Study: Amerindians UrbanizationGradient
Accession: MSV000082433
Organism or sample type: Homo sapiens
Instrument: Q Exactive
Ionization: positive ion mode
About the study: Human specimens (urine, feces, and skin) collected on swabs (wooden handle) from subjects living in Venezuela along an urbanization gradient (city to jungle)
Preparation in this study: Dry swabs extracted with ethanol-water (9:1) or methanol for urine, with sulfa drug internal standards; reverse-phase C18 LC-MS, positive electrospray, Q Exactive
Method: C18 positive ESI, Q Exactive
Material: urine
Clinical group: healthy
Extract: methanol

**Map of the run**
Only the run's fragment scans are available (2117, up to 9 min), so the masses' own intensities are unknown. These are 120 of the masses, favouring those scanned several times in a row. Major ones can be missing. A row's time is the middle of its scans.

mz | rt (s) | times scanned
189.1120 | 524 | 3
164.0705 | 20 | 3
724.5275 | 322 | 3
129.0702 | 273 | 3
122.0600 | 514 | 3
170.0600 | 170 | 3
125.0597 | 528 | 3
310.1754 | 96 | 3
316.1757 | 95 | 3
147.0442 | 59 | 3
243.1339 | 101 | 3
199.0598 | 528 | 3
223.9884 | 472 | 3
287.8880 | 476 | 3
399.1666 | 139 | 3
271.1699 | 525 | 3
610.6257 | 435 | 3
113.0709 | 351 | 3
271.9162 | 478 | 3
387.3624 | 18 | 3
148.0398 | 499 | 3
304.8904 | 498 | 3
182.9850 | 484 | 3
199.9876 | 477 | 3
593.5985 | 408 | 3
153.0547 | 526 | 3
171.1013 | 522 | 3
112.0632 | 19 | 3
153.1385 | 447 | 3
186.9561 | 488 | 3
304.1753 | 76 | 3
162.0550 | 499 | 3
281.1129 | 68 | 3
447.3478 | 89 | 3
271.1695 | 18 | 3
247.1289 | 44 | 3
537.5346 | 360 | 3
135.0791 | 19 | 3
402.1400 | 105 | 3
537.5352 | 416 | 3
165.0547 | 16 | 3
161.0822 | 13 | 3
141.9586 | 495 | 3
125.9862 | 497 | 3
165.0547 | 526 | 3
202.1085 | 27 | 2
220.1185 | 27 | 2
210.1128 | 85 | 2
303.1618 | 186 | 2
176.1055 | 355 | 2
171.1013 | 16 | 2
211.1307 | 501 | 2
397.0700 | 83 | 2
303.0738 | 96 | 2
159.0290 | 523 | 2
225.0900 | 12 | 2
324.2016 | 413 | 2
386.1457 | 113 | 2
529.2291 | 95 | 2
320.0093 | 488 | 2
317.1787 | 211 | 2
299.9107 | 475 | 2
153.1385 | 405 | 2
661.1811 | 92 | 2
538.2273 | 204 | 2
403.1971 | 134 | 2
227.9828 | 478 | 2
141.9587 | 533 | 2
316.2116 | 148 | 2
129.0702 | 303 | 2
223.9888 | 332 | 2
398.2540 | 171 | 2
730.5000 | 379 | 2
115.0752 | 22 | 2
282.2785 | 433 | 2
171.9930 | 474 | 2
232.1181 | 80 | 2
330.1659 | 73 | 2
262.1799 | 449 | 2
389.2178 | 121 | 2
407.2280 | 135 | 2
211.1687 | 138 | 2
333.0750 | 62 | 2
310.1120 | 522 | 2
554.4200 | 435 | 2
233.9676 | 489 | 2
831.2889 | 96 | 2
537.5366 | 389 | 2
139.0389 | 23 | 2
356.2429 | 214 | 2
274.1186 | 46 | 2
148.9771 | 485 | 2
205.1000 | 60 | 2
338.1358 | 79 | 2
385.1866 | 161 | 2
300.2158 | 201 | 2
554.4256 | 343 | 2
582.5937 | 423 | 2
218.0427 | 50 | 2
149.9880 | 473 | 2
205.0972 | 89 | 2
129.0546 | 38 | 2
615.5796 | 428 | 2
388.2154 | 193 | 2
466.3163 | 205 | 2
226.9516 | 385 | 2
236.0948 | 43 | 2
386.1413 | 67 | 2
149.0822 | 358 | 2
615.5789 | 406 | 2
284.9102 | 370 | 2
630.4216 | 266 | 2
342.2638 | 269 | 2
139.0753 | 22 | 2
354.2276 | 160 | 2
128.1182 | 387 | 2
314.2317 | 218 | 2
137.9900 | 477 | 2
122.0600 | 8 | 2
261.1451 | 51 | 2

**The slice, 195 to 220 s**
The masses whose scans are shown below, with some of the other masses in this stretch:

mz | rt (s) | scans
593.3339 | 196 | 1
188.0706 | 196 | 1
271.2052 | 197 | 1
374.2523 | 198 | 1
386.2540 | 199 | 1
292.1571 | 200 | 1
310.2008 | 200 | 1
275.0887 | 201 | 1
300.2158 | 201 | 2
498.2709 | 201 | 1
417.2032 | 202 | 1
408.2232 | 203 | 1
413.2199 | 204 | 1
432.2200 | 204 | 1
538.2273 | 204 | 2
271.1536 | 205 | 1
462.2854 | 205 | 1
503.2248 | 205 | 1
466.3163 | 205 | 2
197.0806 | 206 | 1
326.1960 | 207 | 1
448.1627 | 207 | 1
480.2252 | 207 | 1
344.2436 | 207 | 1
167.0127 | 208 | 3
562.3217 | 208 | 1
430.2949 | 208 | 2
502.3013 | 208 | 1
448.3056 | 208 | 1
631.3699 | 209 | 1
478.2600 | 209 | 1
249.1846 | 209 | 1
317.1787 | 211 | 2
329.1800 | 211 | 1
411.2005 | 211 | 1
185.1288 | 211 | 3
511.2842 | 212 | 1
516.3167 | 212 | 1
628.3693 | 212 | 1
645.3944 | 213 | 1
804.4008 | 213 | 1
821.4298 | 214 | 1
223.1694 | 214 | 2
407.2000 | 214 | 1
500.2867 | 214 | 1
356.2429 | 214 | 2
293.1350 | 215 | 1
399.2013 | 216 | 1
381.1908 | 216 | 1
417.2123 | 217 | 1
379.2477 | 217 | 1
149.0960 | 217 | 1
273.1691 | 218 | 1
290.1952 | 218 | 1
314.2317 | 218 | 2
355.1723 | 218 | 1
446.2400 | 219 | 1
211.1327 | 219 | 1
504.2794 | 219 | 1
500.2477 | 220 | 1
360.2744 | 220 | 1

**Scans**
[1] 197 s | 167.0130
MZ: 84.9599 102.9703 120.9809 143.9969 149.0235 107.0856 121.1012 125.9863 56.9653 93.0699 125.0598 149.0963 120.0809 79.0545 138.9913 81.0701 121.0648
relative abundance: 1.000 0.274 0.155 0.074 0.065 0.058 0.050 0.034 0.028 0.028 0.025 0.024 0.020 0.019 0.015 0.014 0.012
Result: Likely inorganic or metal-containing ion. (p = 0.80)

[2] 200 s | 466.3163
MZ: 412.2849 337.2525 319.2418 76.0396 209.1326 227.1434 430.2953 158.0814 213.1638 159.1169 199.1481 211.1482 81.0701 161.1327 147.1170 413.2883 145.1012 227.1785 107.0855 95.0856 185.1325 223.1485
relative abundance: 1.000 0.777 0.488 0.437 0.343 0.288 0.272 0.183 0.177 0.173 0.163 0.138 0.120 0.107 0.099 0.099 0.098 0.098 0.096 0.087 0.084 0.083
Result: Level 2: glycocholic acid | C26H43NO6 | [M+H]+ | CC(CCC(=O)NCC(=O)O)C1CCC2C3C(O)CC4CC(O)CCC4(C)C3CC(O)C12C. Compound class: Steroids and steroid derivatives.
Peak assignments:
- m/z 430.2953 C26H40NO4+ loss of 2 H2O
- m/z 412.2849 C26H38NO3+ loss of 3 H2O
- m/z 337.2525 C24H33O+
- m/z 319.2418 C24H31+
- m/z 227.1785 C17H23+
- m/z 227.1434 C16H19O+
- m/z 223.1485 C17H19+
- m/z 213.1638 C16H21+
- m/z 211.1482 C16H19+
- m/z 209.1326 C16H17+
- m/z 199.1481 C15H19+
- m/z 185.1325 C14H17+
- m/z 161.1327 C12H17+
- m/z 159.1169 C12H15+
- m/z 158.0814 C7H12NO3+
- m/z 147.1170 C11H15+
- m/z 145.1012 C11H13+
- m/z 107.0855 C8H11+
- m/z 95.0856 C7H11+
- m/z 81.0701 C6H9+
- m/z 76.0396 C2H6NO2+

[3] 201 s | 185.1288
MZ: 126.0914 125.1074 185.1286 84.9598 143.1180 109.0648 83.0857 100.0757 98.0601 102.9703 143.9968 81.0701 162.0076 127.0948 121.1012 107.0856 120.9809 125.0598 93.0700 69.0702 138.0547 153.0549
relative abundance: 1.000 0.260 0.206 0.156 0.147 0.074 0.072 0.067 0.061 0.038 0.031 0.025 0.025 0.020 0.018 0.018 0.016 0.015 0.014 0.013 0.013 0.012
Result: Likely formula C9H16N2O2 ([M+H]+, ion C9H17N2O2+). (p = 0.79).
Structure candidates for C9H16N2O2 [M+H]+, most likely first:
- 0.35 N-[3-(2-oxopyrrolidin-1-yl)propyl]acetamide, CC(=O)NCCCN1CCCC1=O
- 0.65 none of these
Peak assignments:
- m/z 185.1286 C9H17N2O2+ precursor
- m/z 143.1180 C7H15N2O+ loss of C2H2O
- m/z 126.0914 C7H12NO+ loss of C2H5NO
- m/z 125.1074 C7H13N2+ loss of C2H4O2
- m/z 109.0648 C7H9O+ loss of C2H8N2O
- m/z 100.0757 C5H10NO+ loss of C4H7NO
- m/z 98.0601 C5H8NO+ loss of C4H9NO
- m/z 83.0857 C6H11+ loss of C3H6N2O2

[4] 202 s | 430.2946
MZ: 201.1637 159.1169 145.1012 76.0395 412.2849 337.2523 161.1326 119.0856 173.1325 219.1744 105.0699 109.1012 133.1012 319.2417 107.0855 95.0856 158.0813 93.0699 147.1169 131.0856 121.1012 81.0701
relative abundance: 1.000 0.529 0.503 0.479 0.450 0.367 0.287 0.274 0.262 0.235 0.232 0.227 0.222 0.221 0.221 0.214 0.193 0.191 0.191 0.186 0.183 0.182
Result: Appears at about the same time as scan 2, and the two masses fit one molecule, C26H43NO6, as [M+H]+ there and [M+H-2H2O]+ here. So this ion is probably C26H40NO4+.
Peak assignments:
- m/z 412.2849 C26H38NO3+ loss of H2O
- m/z 337.2523 C24H33O+ loss of C2H7NO3
- m/z 319.2417 C24H31+
- m/z 219.1744 C15H23O+
- m/z 201.1637 C15H21+
- m/z 173.1325 C13H17+
- m/z 161.1326 C12H17+
- m/z 159.1169 C12H15+
- m/z 158.0813 C7H12NO3+
- m/z 147.1169 C11H15+
- m/z 145.1012 C11H13+
- m/z 133.1012 C10H13+
- m/z 131.0856 C10H11+
- m/z 121.1012 C9H13+
- m/z 119.0856 C9H11+
- m/z 109.1012 C8H13+
- m/z 107.0855 C8H11+
- m/z 105.0699 C8H9+
- m/z 95.0856 C7H11+
- m/z 93.0699 C7H9+
- m/z 81.0701 C6H9+
- m/z 76.0395 C2H6NO2+

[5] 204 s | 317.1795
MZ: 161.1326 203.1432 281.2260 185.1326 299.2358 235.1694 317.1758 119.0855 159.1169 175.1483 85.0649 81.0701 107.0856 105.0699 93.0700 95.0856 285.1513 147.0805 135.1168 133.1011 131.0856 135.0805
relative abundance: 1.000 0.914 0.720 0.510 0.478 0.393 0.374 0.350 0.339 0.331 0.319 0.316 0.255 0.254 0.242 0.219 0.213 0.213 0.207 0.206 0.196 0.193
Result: Low-mass fragments fit 161.1326 C12H17+, 159.1169 C12H15+, 135.1168 C10H15+, 133.1011 C10H13+, 131.0856 C10H11+, 119.0855 C9H11+, 107.0856 C8H11+, 105.0699 C8H9+, 95.0856 C7H11+, 93.0700 C7H9+, 85.0649 C5H9O+, 81.0701 C6H9+.

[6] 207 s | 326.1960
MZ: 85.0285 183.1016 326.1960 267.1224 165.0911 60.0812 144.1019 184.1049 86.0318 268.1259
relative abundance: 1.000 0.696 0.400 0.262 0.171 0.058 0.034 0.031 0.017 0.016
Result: Level 3: CAR 10:3;O | C17H27NO5 | [M+H]+.
Peak assignments:
- m/z 326.1960 C17H28NO5+ precursor
- m/z 267.1224 C14H19O5+ loss of C3H9N
- m/z 183.1016 C10H15O3+ loss of C7H13NO2
- m/z 165.0911 C10H13O2+ loss of C7H15NO3
- m/z 85.0285 C4H5O2+
- m/z 60.0812 C3H10N+

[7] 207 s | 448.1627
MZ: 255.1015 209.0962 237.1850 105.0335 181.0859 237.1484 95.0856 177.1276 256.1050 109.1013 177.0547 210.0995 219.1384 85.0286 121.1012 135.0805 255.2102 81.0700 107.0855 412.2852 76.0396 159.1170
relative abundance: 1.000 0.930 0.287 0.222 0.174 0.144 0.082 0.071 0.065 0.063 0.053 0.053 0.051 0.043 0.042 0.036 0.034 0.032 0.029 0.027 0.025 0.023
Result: Likely Ketoprofen glucuronide, CC(C(=O)OC1OC(C(=O)O)C(O)C(O)C1O)c1cccc(C(=O)c2ccccc2)c1 or a close isomer (C22H22O9, [M+NH4]+). (p = 0.71). Class: Benzene and substituted derivatives.
Peak assignments:
- m/z 255.1015 C16H15O3+ loss of C6H11NO6
- m/z 237.1484 C14H21O3+
- m/z 219.1384 C14H19O2+
- m/z 209.0962 C15H13O+
- m/z 181.0859 C10H13O3+
- m/z 177.1276 C12H17O+
- m/z 177.0547 C10H9O3+
- m/z 121.1012 C9H13+
- m/z 109.1013 C8H13+
- m/z 105.0335 C7H5O+
- m/z 95.0856 C7H11+
- m/z 85.0286 C4H5O2+

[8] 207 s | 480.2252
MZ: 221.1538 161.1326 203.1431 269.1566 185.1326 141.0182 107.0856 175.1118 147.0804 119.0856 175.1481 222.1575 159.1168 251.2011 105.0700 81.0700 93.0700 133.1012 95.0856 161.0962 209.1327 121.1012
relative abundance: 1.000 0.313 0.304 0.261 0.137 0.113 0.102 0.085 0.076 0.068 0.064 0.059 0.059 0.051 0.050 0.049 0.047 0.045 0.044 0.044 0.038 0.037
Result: Ion formula probably C24H34NO9+. This scan alone may not settle the call. (p = 0.58).
Peak assignments:
- m/z 251.2011 C16H27O2+
- m/z 221.1538 C14H21O2+
- m/z 203.1431 C14H19O+
- m/z 185.1326 C14H17+
- m/z 175.1481 C13H19+
- m/z 175.1118 C12H15O+
- m/z 161.1326 C12H17+
- m/z 161.0962 C11H13O+
- m/z 159.1168 C12H15+
- m/z 147.0804 C10H11O+
- m/z 141.0182 C6H5O4+
- m/z 133.1012 C10H13+
- m/z 119.0856 C9H11+
- m/z 107.0856 C8H11+
- m/z 105.0700 C8H9+
- m/z 95.0856 C7H11+
- m/z 93.0700 C7H9+
- m/z 81.0700 C6H9+

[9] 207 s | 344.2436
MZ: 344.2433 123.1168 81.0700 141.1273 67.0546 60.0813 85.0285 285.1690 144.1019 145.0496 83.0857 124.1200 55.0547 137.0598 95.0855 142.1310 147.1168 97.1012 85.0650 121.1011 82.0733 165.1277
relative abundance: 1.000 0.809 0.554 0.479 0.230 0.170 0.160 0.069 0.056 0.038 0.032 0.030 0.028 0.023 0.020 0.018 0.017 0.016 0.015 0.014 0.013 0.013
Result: Likely formula C18H33NO5 ([M+H]+, ion C18H34NO5+). (p = 0.86).
Peak assignments:
- m/z 344.2433 C18H34NO5+ precursor
- m/z 285.1690 C15H25O5+ loss of C3H9N
- m/z 145.0496 C6H9O4+ loss of C12H25NO
- m/z 144.1019 C7H14NO2+
- m/z 141.1273 C9H17O+
- m/z 123.1168 C9H15+
- m/z 85.0285 C4H5O2+
- m/z 81.0700 C6H9+
- m/z 67.0546 C5H7+
- m/z 60.0813 C3H10N+

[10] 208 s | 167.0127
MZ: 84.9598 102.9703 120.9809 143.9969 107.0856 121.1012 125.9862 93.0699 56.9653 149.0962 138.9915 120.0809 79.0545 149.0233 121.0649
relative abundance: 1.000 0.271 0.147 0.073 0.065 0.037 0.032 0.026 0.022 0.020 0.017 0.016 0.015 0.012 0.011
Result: Likely inorganic or metal-containing ion. (p = 0.80)

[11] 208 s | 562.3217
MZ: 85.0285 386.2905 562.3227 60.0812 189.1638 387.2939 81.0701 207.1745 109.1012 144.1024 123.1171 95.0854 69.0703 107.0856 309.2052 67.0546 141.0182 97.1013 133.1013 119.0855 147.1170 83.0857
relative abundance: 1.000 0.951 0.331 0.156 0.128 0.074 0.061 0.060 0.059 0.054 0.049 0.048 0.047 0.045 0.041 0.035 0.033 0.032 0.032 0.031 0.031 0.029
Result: Likely formula C27H47NO11 ([M+H]+, ion C27H48NO11+). (p = 0.81).
Peak assignments:
- m/z 562.3227 C27H48NO11+ precursor
- m/z 386.2905 C21H40NO5+ loss of C6H8O6
- m/z 309.2052 C18H29O4+
- m/z 207.1745 C14H23O+
- m/z 189.1638 C14H21+
- m/z 144.1024 C7H14NO2+
- m/z 123.1171 C9H15+
- m/z 109.1012 C8H13+
- m/z 107.0856 C8H11+
- m/z 95.0854 C7H11+
- m/z 85.0285 C4H5O2+
- m/z 81.0701 C6H9+
- m/z 69.0703 C5H9+
- m/z 60.0812 C3H10N+

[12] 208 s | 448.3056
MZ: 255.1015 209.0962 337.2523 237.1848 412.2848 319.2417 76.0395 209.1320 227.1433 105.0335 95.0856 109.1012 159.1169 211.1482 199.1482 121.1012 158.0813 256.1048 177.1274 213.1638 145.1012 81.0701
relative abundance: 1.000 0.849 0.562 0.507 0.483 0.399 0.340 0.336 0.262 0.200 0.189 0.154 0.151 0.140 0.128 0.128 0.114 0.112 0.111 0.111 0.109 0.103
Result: Ion formula C26H42NO5+; adduct and structure open. (p = 0.99). Class: Steroids and steroid derivatives.
Structure candidates, most likely first:
- 0.06 CC(=CCC(=O)NCC(=O)O)C1CCC2C3C(O)CC4CC(O)CCC4(C)C3CCC12C as [M+H]+ (in silico)
- 0.04 glycocholic acid, CC(CCC(=O)NCC(=O)O)C1CCC2C3C(O)CC4CC(O)CCC4(C)C3CC(O)C12C as [M+H-H2O]+
- 0.90 none of these
Peak assignments:
- m/z 412.2848 C26H38NO3+ loss of 2 H2O
- m/z 337.2523 C24H33O+
- m/z 319.2417 C24H31+
- m/z 237.1848 C15H25O2+
- m/z 227.1433 C16H19O+
- m/z 213.1638 C16H21+
- m/z 211.1482 C16H19+
- m/z 209.1320 C16H17+
- m/z 209.0962 C15H13O+
- m/z 199.1482 C15H19+
- m/z 177.1274 C12H17O+
- m/z 159.1169 C12H15+
- m/z 158.0813 C7H12NO3+
- m/z 145.1012 C11H13+
- m/z 121.1012 C9H13+
- m/z 109.1012 C8H13+
- m/z 105.0335 C7H5O+
- m/z 95.0856 C7H11+
- m/z 81.0701 C6H9+
- m/z 76.0395 C2H6NO2+

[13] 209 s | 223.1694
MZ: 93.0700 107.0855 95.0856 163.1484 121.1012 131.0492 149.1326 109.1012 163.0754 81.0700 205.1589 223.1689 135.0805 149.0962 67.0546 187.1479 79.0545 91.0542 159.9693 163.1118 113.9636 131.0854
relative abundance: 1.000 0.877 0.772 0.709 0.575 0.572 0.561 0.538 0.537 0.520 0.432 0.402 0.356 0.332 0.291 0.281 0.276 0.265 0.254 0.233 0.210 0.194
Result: Ion formula C14H23O2+; adduct and structure open. (p = 1.00).
Peak assignments:
- m/z 223.1689 C14H23O2+ precursor
- m/z 205.1589 C14H21O+ loss of H2O
- m/z 187.1479 C14H19+ loss of 2 H2O
- m/z 163.1484 C12H19+ loss of C2H4O2
- m/z 163.1118 C11H15O+ loss of C3H8O
- m/z 149.1326 C11H17+ loss of C3H6O2
- m/z 149.0962 C10H13O+ loss of C4H10O
- m/z 135.0805 C9H11O+ loss of C5H12O
- m/z 121.1012 C9H13+ loss of C5H10O2
- m/z 109.1012 C8H13+ loss of C6H10O2
- m/z 107.0855 C8H11+ loss of C6H12O2
- m/z 95.0856 C7H11+ loss of C7H12O2
- m/z 93.0700 C7H9+ loss of C7H14O2
- m/z 91.0542 C7H7+ loss of C7H16O2
- m/z 81.0700 C6H9+ loss of C8H14O2
- m/z 79.0545 C6H7+ loss of C8H16O2
- m/z 67.0546 C5H7+ loss of C9H16O2

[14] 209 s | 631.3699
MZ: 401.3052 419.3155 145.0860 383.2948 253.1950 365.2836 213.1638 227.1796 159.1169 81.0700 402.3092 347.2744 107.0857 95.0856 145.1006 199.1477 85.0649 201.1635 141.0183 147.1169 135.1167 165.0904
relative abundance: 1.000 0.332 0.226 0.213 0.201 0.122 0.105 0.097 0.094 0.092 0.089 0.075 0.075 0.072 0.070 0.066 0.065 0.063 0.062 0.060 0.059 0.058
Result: Likely formula C32H54O12 ([M+H]+, ion C32H55O12+). (p = 0.93). Class: Steroids and steroid derivatives.
Peak assignments:
- m/z 419.3155 C26H43O4+
- m/z 401.3052 C26H41O3+
- m/z 253.1950 C19H25+
- m/z 227.1796 C17H23+
- m/z 213.1638 C16H21+
- m/z 201.1635 C15H21+
- m/z 199.1477 C15H19+
- m/z 165.0904 C10H13O2+
- m/z 159.1169 C12H15+
- m/z 147.1169 C11H15+
- m/z 145.1006 C11H13+
- m/z 145.0860 C7H13O3+
- m/z 141.0183 C6H5O4+
- m/z 135.1167 C10H15+
- m/z 107.0857 C8H11+
- m/z 95.0856 C7H11+
- m/z 85.0649 C5H9O+
- m/z 81.0700 C6H9+

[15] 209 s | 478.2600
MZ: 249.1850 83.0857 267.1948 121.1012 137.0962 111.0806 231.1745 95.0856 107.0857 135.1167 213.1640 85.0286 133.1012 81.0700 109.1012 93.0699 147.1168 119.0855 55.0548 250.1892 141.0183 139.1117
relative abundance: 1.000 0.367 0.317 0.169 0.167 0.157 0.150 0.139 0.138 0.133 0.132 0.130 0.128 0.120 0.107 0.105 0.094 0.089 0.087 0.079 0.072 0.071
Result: Low-mass fragments fit 147.1168 C11H15+, 135.1167 C10H15+, 133.1012 C10H13+, 121.1012 C9H13+, 119.0855 C9H11+, 109.1012 C8H13+, 107.0857 C8H11+, 95.0856 C7H11+, 93.0699 C7H9+, 85.0286 C4H5O2+, 83.0857 C6H11+, 81.0700 C6H9+, 55.0548 C4H7+. Formula candidates: C29H36NO5+ 0.25.

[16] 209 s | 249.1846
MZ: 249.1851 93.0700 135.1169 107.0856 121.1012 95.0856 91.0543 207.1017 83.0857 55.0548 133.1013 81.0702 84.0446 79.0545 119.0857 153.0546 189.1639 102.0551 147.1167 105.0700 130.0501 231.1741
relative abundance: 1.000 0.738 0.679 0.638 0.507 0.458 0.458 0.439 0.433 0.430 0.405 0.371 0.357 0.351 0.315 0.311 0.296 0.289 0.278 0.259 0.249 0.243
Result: Losses from the precursor: H2O to 231.1741, C2H4O2 to 189.1639. Low-mass fragments fit 147.1167 C11H15+, 135.1169 C10H15+, 133.1013 C10H13+, 121.1012 C9H13+, 119.0857 C9H11+, 107.0856 C8H11+, 105.0700 C8H9+, 95.0856 C7H11+, 93.0700 C7H9+, 91.0543 C7H7+, 83.0857 C6H11+, 81.0702 C6H9+, 79.0545 C6H7+, 55.0548 C4H7+.

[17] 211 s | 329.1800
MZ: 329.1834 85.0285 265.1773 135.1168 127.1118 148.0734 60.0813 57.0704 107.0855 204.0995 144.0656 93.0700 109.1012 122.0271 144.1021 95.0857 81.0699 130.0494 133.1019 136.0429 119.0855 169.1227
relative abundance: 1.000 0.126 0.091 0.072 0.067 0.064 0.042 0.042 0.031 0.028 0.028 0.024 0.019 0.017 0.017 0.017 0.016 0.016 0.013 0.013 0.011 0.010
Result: Low-mass fragments fit 169.1227 C10H17O2+, 144.0656 C6H10NO3+, 135.1168 C10H15+, 133.1019 C10H13+, 130.0494 C5H8NO3+, 119.0855 C9H11+, 109.1012 C8H13+, 107.0855 C8H11+, 95.0857 C7H11+, 93.0700 C7H9+, 85.0285 C4H5O2+, 81.0699 C6H9+, 60.0813 C3H10N+, 57.0704 C4H9+.

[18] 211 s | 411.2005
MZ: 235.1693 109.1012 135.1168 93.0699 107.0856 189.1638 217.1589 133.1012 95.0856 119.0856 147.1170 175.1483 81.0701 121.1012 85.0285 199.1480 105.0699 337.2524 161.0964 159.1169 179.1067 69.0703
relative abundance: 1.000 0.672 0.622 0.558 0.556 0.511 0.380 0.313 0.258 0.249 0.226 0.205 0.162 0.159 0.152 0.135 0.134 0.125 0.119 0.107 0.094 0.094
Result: Ion formula probably C21H31O8+. Another ion of the same compound would help confirm this. (p = 0.62).
Peak assignments:
- m/z 235.1693 C15H23O2+ loss of C6H8O6
- m/z 217.1589 C15H21O+ loss of C6H10O7
- m/z 199.1480 C15H19+
- m/z 189.1638 C14H21+
- m/z 179.1067 C11H15O2+
- m/z 175.1483 C13H19+
- m/z 161.0964 C11H13O+
- m/z 159.1169 C12H15+
- m/z 147.1170 C11H15+
- m/z 135.1168 C10H15+
- m/z 133.1012 C10H13+
- m/z 121.1012 C9H13+
- m/z 119.0856 C9H11+
- m/z 109.1012 C8H13+
- m/z 107.0856 C8H11+
- m/z 105.0699 C8H9+
- m/z 95.0856 C7H11+
- m/z 93.0699 C7H9+
- m/z 85.0285 C4H5O2+
- m/z 81.0701 C6H9+
- m/z 69.0703 C5H9+

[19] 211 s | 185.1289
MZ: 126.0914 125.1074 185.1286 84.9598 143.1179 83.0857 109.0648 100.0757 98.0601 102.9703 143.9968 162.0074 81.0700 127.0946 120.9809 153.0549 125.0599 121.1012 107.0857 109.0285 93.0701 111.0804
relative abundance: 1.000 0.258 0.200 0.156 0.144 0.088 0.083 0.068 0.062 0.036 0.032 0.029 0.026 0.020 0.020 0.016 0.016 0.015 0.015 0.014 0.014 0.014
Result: Likely formula C9H16N2O2 ([M+H]+, ion C9H17N2O2+). (p = 0.79).
Structure candidates for C9H16N2O2 [M+H]+, most likely first:
- 0.35 N-[3-(2-oxopyrrolidin-1-yl)propyl]acetamide, CC(=O)NCCCN1CCCC1=O
- 0.65 none of these
Peak assignments:
- m/z 185.1286 C9H17N2O2+ precursor
- m/z 143.1179 C7H15N2O+ loss of C2H2O
- m/z 126.0914 C7H12NO+ loss of C2H5NO
- m/z 125.1074 C7H13N2+ loss of C2H4O2
- m/z 109.0648 C7H9O+ loss of C2H8N2O
- m/z 100.0757 C5H10NO+ loss of C4H7NO
- m/z 98.0601 C5H8NO+ loss of C4H9NO
- m/z 83.0857 C6H11+ loss of C3H6N2O2

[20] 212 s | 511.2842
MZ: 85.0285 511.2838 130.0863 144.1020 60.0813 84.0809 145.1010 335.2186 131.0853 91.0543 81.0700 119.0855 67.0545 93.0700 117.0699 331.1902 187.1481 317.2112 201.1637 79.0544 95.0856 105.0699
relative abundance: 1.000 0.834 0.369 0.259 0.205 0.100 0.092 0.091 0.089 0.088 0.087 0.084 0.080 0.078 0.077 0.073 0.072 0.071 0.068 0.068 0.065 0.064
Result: Low-mass fragments fit 145.1010 C11H13+, 131.0853 C10H11+, 119.0855 C9H11+, 117.0699 C9H9+, 105.0699 C8H9+, 95.0856 C7H11+, 93.0700 C7H9+, 91.0543 C7H7+, 85.0285 C4H5O2+, 84.0809 C5H10N+, 81.0700 C6H9+, 79.0544 C6H7+, 67.0545 C5H7+, 60.0813 C3H10N+. Formula candidates: C26H43N2O6S+ 0.22.

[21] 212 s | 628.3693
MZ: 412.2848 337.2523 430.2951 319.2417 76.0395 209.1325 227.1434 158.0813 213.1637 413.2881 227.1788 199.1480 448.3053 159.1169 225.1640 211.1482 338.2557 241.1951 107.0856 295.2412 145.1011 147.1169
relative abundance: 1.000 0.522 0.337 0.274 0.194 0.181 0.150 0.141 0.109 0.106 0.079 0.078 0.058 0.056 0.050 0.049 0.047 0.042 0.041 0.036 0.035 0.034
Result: Likely formula C32H53NO11 ([M+H]+, ion C32H54NO11+). (p = 0.97). Class: Steroids and steroid derivatives.
Structure candidates for C32H53NO11 [M+H]+, most likely first:
- 0.08 CC(CCC(=O)NCC(=O)O)C1CCC2C3C(O)CC4CC(OC5OC(CO)C(O)C(O)C5O)CCC4(C)C3CC(O)C12C (in silico)
- 0.03 CC(CCC(=O)NCC(=O)O)C1CCC2C3C(O)CC4CC(O)CCC4(C)C3CC(OC3OC(CO)C(O)C(O)C3O)C12C (in silico)
- 0.89 none of these
Peak assignments:
- m/z 448.3053 C26H42NO5+ loss of C6H12O6
- m/z 430.2951 C26H40NO4+ loss of C6H14O7
- m/z 337.2523 C24H33O+
- m/z 319.2417 C24H31+
- m/z 241.1951 C18H25+
- m/z 227.1788 C17H23+
- m/z 227.1434 C16H19O+
- m/z 225.1640 C17H21+
- m/z 213.1637 C16H21+
- m/z 211.1482 C16H19+
- m/z 209.1325 C16H17+
- m/z 199.1480 C15H19+
- m/z 159.1169 C12H15+
- m/z 158.0813 C7H12NO3+
- m/z 107.0856 C8H11+
- m/z 76.0395 C2H6NO2+

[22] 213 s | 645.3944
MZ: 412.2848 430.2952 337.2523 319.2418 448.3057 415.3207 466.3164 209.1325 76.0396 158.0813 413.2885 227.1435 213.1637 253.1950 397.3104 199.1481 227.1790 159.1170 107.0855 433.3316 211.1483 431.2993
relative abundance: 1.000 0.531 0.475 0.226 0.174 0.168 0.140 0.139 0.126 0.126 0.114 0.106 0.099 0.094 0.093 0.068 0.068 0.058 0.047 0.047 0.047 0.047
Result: Appears at about the same time as scan 21, and together they fit one molecule, C32H53NO11, as [M+H]+ there and [M+NH4]+ here. The ion is then C32H57N2O11+.
Structure candidates for C32H53NO11 [M+NH4]+, most likely first:
- 0.07 CC(CCC(=O)NCC(=O)O)C1CCC2C3C(O)CC4CC(OC5OC(CO)C(O)C(O)C5O)CCC4(C)C3CC(O)C12C (in silico)
- 0.04 CC(CCC(=O)NCC(=O)O)C1CCC2C3C(O)CC4CC(O)CCC4(C)C3CC(OC3OC(CO)C(O)C(O)C3O)C12C (in silico)
- 0.89 none of these
Peak assignments:
- m/z 466.3164 C26H44NO6+ loss of C6H13NO5
- m/z 448.3057 C26H42NO5+ loss of C6H15NO6
- m/z 433.3316 C27H45O4+
- m/z 415.3207 C27H43O3+
- m/z 337.2523 C24H33O+
- m/z 319.2418 C24H31+
- m/z 253.1950 C19H25+
- m/z 227.1790 C17H23+
- m/z 227.1435 C16H19O+
- m/z 213.1637 C16H21+
- m/z 211.1483 C16H19+
- m/z 209.1325 C16H17+
- m/z 199.1481 C15H19+
- m/z 159.1170 C12H15+
- m/z 158.0813 C7H12NO3+
- m/z 107.0855 C8H11+
- m/z 76.0396 C2H6NO2+

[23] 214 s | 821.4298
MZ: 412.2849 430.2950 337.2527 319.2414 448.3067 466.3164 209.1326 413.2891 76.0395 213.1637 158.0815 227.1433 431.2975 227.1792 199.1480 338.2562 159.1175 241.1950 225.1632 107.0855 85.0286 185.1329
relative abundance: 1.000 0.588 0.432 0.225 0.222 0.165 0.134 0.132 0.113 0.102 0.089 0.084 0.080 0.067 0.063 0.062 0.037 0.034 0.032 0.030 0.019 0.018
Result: Ion formula probably C38H65N2O17+. Another ion of the same compound would help confirm this. (p = 0.57).
Peak assignments:
- m/z 466.3164 C26H44NO6+
- m/z 448.3067 C26H42NO5+
- m/z 430.2950 C26H40NO4+
- m/z 412.2849 C26H38NO3+
- m/z 337.2527 C24H33O+
- m/z 319.2414 C24H31+
- m/z 227.1792 C17H23+
- m/z 227.1433 C16H19O+
- m/z 213.1637 C16H21+
- m/z 209.1326 C16H17+
- m/z 199.1480 C15H19+
- m/z 158.0815 C7H12NO3+
- m/z 76.0395 C2H6NO2+

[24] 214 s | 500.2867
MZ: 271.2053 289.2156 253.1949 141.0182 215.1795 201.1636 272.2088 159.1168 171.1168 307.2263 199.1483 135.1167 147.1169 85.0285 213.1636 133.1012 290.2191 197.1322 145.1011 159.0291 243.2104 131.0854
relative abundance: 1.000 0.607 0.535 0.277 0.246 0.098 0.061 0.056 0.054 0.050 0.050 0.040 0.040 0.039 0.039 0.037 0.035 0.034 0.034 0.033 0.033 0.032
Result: Ion formula probably C25H42NO9+. The call may need more than this one scan. (p = 0.62).
Structure candidates for C25H38O9 [M+NH4]+, most likely first:
- 0.15 11-beta-hydroxyandrosterone-3-glucuronide, CC12CC(O)C3C(CCC4CC(OC5OC(C(=O)O)C(O)C(O)C5O)CCC43C)C1CCC2=O
- 0.03 CC12CC(O)C3C(CCC4CC(OC(=O)C(O)C(O)C(O)C(O)C=O)CCC43C)C1CCC2=O
- 0.82 none of these
Peak assignments:
- m/z 307.2263 C19H31O3+ loss of C6H11NO6
- m/z 289.2156 C19H29O2+
- m/z 271.2053 C19H27O+
- m/z 253.1949 C19H25+
- m/z 215.1795 C16H23+
- m/z 201.1636 C15H21+
- m/z 199.1483 C15H19+
- m/z 171.1168 C13H15+
- m/z 159.1168 C12H15+
- m/z 141.0182 C6H5O4+
- m/z 135.1167 C10H15+

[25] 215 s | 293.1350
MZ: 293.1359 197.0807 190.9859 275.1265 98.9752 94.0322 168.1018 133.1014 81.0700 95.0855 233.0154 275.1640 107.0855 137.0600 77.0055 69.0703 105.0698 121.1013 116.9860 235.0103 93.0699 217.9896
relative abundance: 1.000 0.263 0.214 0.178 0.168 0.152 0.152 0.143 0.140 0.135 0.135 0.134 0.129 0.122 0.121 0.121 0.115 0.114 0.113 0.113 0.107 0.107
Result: Ion formula probably C14H22NaO5+. This scan alone may not settle the call. (p = 0.66).
Peak assignments:
- m/z 293.1359 C14H22NaO5+ precursor
- m/z 275.1265 C14H20NaO4+ loss of H2O
- m/z 197.0807 C10H13O4+ loss of C4H9NaO
- m/z 137.0600 C8H9O2+ loss of C6H13NaO3
- m/z 133.1014 C10H13+ loss of C4H9NaO5
- m/z 121.1013 C9H13+ loss of C5H9NaO5
- m/z 107.0855 C8H11+ loss of C6H11NaO5
- m/z 105.0698 C8H9+ loss of C6H13NaO5
- m/z 95.0855 C7H11+ loss of C7H11NaO5
- m/z 93.0699 C7H9+
- m/z 81.0700 C6H9+
- m/z 69.0703 C5H9+

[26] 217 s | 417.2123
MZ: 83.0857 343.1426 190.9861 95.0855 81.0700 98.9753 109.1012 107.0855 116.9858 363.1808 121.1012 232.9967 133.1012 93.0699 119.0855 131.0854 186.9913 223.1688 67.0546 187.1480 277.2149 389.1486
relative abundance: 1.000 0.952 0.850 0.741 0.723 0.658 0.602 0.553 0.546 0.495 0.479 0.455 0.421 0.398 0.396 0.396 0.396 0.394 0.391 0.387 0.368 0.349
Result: Ion formula C20H33O9+; adduct and structure open. This scan alone may not settle the call. (p = 0.90).
Peak assignments:
- m/z 363.1808 C20H27O6+ loss of 3 H2O
- m/z 277.2149 C18H29O2+ loss of C2H4O7
- m/z 223.1688 C14H23O2+ loss of C6H10O7
- m/z 187.1480 C14H19+
- m/z 133.1012 C10H13+
- m/z 131.0854 C10H11+
- m/z 121.1012 C9H13+
- m/z 119.0855 C9H11+
- m/z 109.1012 C8H13+
- m/z 107.0855 C8H11+
- m/z 95.0855 C7H11+
- m/z 93.0699 C7H9+
- m/z 83.0857 C6H11+
- m/z 81.0700 C6H9+
- m/z 67.0546 C5H7+

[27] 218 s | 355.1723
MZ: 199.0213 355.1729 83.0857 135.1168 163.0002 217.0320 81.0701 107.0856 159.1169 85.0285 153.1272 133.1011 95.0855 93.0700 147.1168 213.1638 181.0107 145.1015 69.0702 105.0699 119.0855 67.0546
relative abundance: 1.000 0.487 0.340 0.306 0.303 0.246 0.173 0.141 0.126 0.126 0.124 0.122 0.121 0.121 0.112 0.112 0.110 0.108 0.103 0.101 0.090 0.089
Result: Tentatively CC1CCC(C(C)C)C(OC2OC(C(=O)O)C(O)C(O)C2O)C1 or a related isomer (C16H28O7, [M+Na]+). (p = 0.51).
Peak assignments:
- m/z 355.1729 C16H28NaO7+ precursor
- m/z 217.0320 C6H10NaO7+ loss of C10H18
- m/z 199.0213 C6H8NaO6+ loss of C10H20O
- m/z 181.0107 C6H6NaO5+ loss of C10H22O2
- m/z 159.1169 C12H15+
- m/z 153.1272 C10H17O+
- m/z 147.1168 C11H15+
- m/z 145.1015 C11H13+
- m/z 135.1168 C10H15+
- m/z 133.1011 C10H13+
- m/z 119.0855 C9H11+
- m/z 107.0856 C8H11+
- m/z 105.0699 C8H9+
- m/z 95.0855 C7H11+
- m/z 93.0700 C7H9+
- m/z 85.0285 C4H5O2+
- m/z 83.0857 C6H11+
- m/z 81.0701 C6H9+
- m/z 69.0702 C5H9+
- m/z 67.0546 C5H7+

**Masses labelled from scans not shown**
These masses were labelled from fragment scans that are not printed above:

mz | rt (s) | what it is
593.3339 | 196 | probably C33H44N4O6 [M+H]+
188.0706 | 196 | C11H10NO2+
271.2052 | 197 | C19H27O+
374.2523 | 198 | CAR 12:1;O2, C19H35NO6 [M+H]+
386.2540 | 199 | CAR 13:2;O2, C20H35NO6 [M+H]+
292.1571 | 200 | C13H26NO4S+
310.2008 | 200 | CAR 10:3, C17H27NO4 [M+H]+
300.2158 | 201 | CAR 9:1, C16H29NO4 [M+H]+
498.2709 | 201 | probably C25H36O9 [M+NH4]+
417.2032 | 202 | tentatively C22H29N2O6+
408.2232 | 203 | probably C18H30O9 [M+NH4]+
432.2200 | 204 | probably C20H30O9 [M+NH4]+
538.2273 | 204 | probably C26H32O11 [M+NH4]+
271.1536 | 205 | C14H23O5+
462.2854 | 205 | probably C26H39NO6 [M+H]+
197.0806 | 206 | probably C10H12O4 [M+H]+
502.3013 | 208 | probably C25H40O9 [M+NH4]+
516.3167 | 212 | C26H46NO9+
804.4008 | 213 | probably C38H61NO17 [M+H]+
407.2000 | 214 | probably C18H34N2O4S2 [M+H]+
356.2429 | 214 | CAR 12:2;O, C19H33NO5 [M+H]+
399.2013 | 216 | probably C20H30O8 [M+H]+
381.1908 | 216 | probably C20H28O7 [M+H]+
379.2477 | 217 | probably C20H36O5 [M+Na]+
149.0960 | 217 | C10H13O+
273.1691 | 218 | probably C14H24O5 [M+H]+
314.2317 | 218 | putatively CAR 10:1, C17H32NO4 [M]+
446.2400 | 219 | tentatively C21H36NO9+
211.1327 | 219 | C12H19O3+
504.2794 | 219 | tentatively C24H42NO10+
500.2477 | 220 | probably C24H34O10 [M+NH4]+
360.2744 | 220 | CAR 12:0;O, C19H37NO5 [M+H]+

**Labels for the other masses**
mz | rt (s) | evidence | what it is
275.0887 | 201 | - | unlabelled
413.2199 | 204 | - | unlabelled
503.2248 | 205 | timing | probably [M+Na]+ of the molecule that gives 498.2709 (C25H36O9)
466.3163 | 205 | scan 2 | putatively glycocholic acid, C26H43NO6 [M+H]+
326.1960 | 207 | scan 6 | CAR 10:3;O, C17H27NO5 [M+H]+
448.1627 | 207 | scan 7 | likely Ketoprofen glucuronide or an isomer, C22H22O9 [M+NH4]+
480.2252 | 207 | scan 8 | tentatively C24H34NO9+
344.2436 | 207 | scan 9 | probably C18H33NO5 [M+H]+
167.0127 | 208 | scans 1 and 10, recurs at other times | probably an inorganic or metal-containing ion (perhaps background, or a peak's tail)
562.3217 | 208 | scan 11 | probably C27H47NO11 [M+H]+
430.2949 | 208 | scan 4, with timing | probably [M+H-2H2O]+ of the molecule that gives 466.3163 (putatively glycocholic acid)
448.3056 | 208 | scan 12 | C26H42NO5+
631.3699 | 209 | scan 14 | probably C32H54O12 [M+H]+
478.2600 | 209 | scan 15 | unlabelled
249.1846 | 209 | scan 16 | unlabelled
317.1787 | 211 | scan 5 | unlabelled
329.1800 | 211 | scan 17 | unlabelled
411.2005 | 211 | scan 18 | tentatively C21H31O8+
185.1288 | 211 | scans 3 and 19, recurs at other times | probably C9H16N2O2 [M+H]+ (perhaps background, or a peak's tail)
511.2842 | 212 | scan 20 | unlabelled
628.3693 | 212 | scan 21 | probably C32H53NO11 [M+H]+
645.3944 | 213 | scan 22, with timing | probably [M+NH4]+ of the molecule that gives 628.3693 (C32H53NO11)
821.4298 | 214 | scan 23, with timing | probably [M+NH4]+ of the molecule that gives 804.4008 (C38H61NO17)
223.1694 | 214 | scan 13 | C14H23O2+
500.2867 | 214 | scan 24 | tentatively C25H42NO9+
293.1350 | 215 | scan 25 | tentatively C14H22NaO5+
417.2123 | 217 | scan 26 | probably C20H33O9+
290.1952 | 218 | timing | probably [M+NH4]+ of the molecule that gives 273.1691 (C14H24O5)
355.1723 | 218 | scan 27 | tentatively CC1CCC(C(C)C)C(OC2OC(C(=O)O)C(O)C(O)C2O)C1 or an isomer, C16H28O7 [M+Na]+

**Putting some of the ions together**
- At 201 s, 2 masses probably come from one molecule, C25H36O9: 498.2709 [M+NH4]+ and 503.2248 [M+Na]+.
- At 205 s, 2 masses probably come from one molecule, putatively glycocholic acid (C26H43NO6): 466.3163 [M+H]+ and 430.2949 [M+H-2H2O]+.
- At 212 s, 2 masses probably come from one molecule, C32H53NO11: 628.3693 [M+H]+ and 645.3944 [M+NH4]+.
- At 213 s, 2 masses probably come from one molecule, C38H61NO17: 804.4008 [M+H]+ and 821.4298 [M+NH4]+.
- At 218 s, 2 masses probably come from one molecule, C14H24O5: 273.1691 [M+H]+ and 290.1952 [M+NH4]+.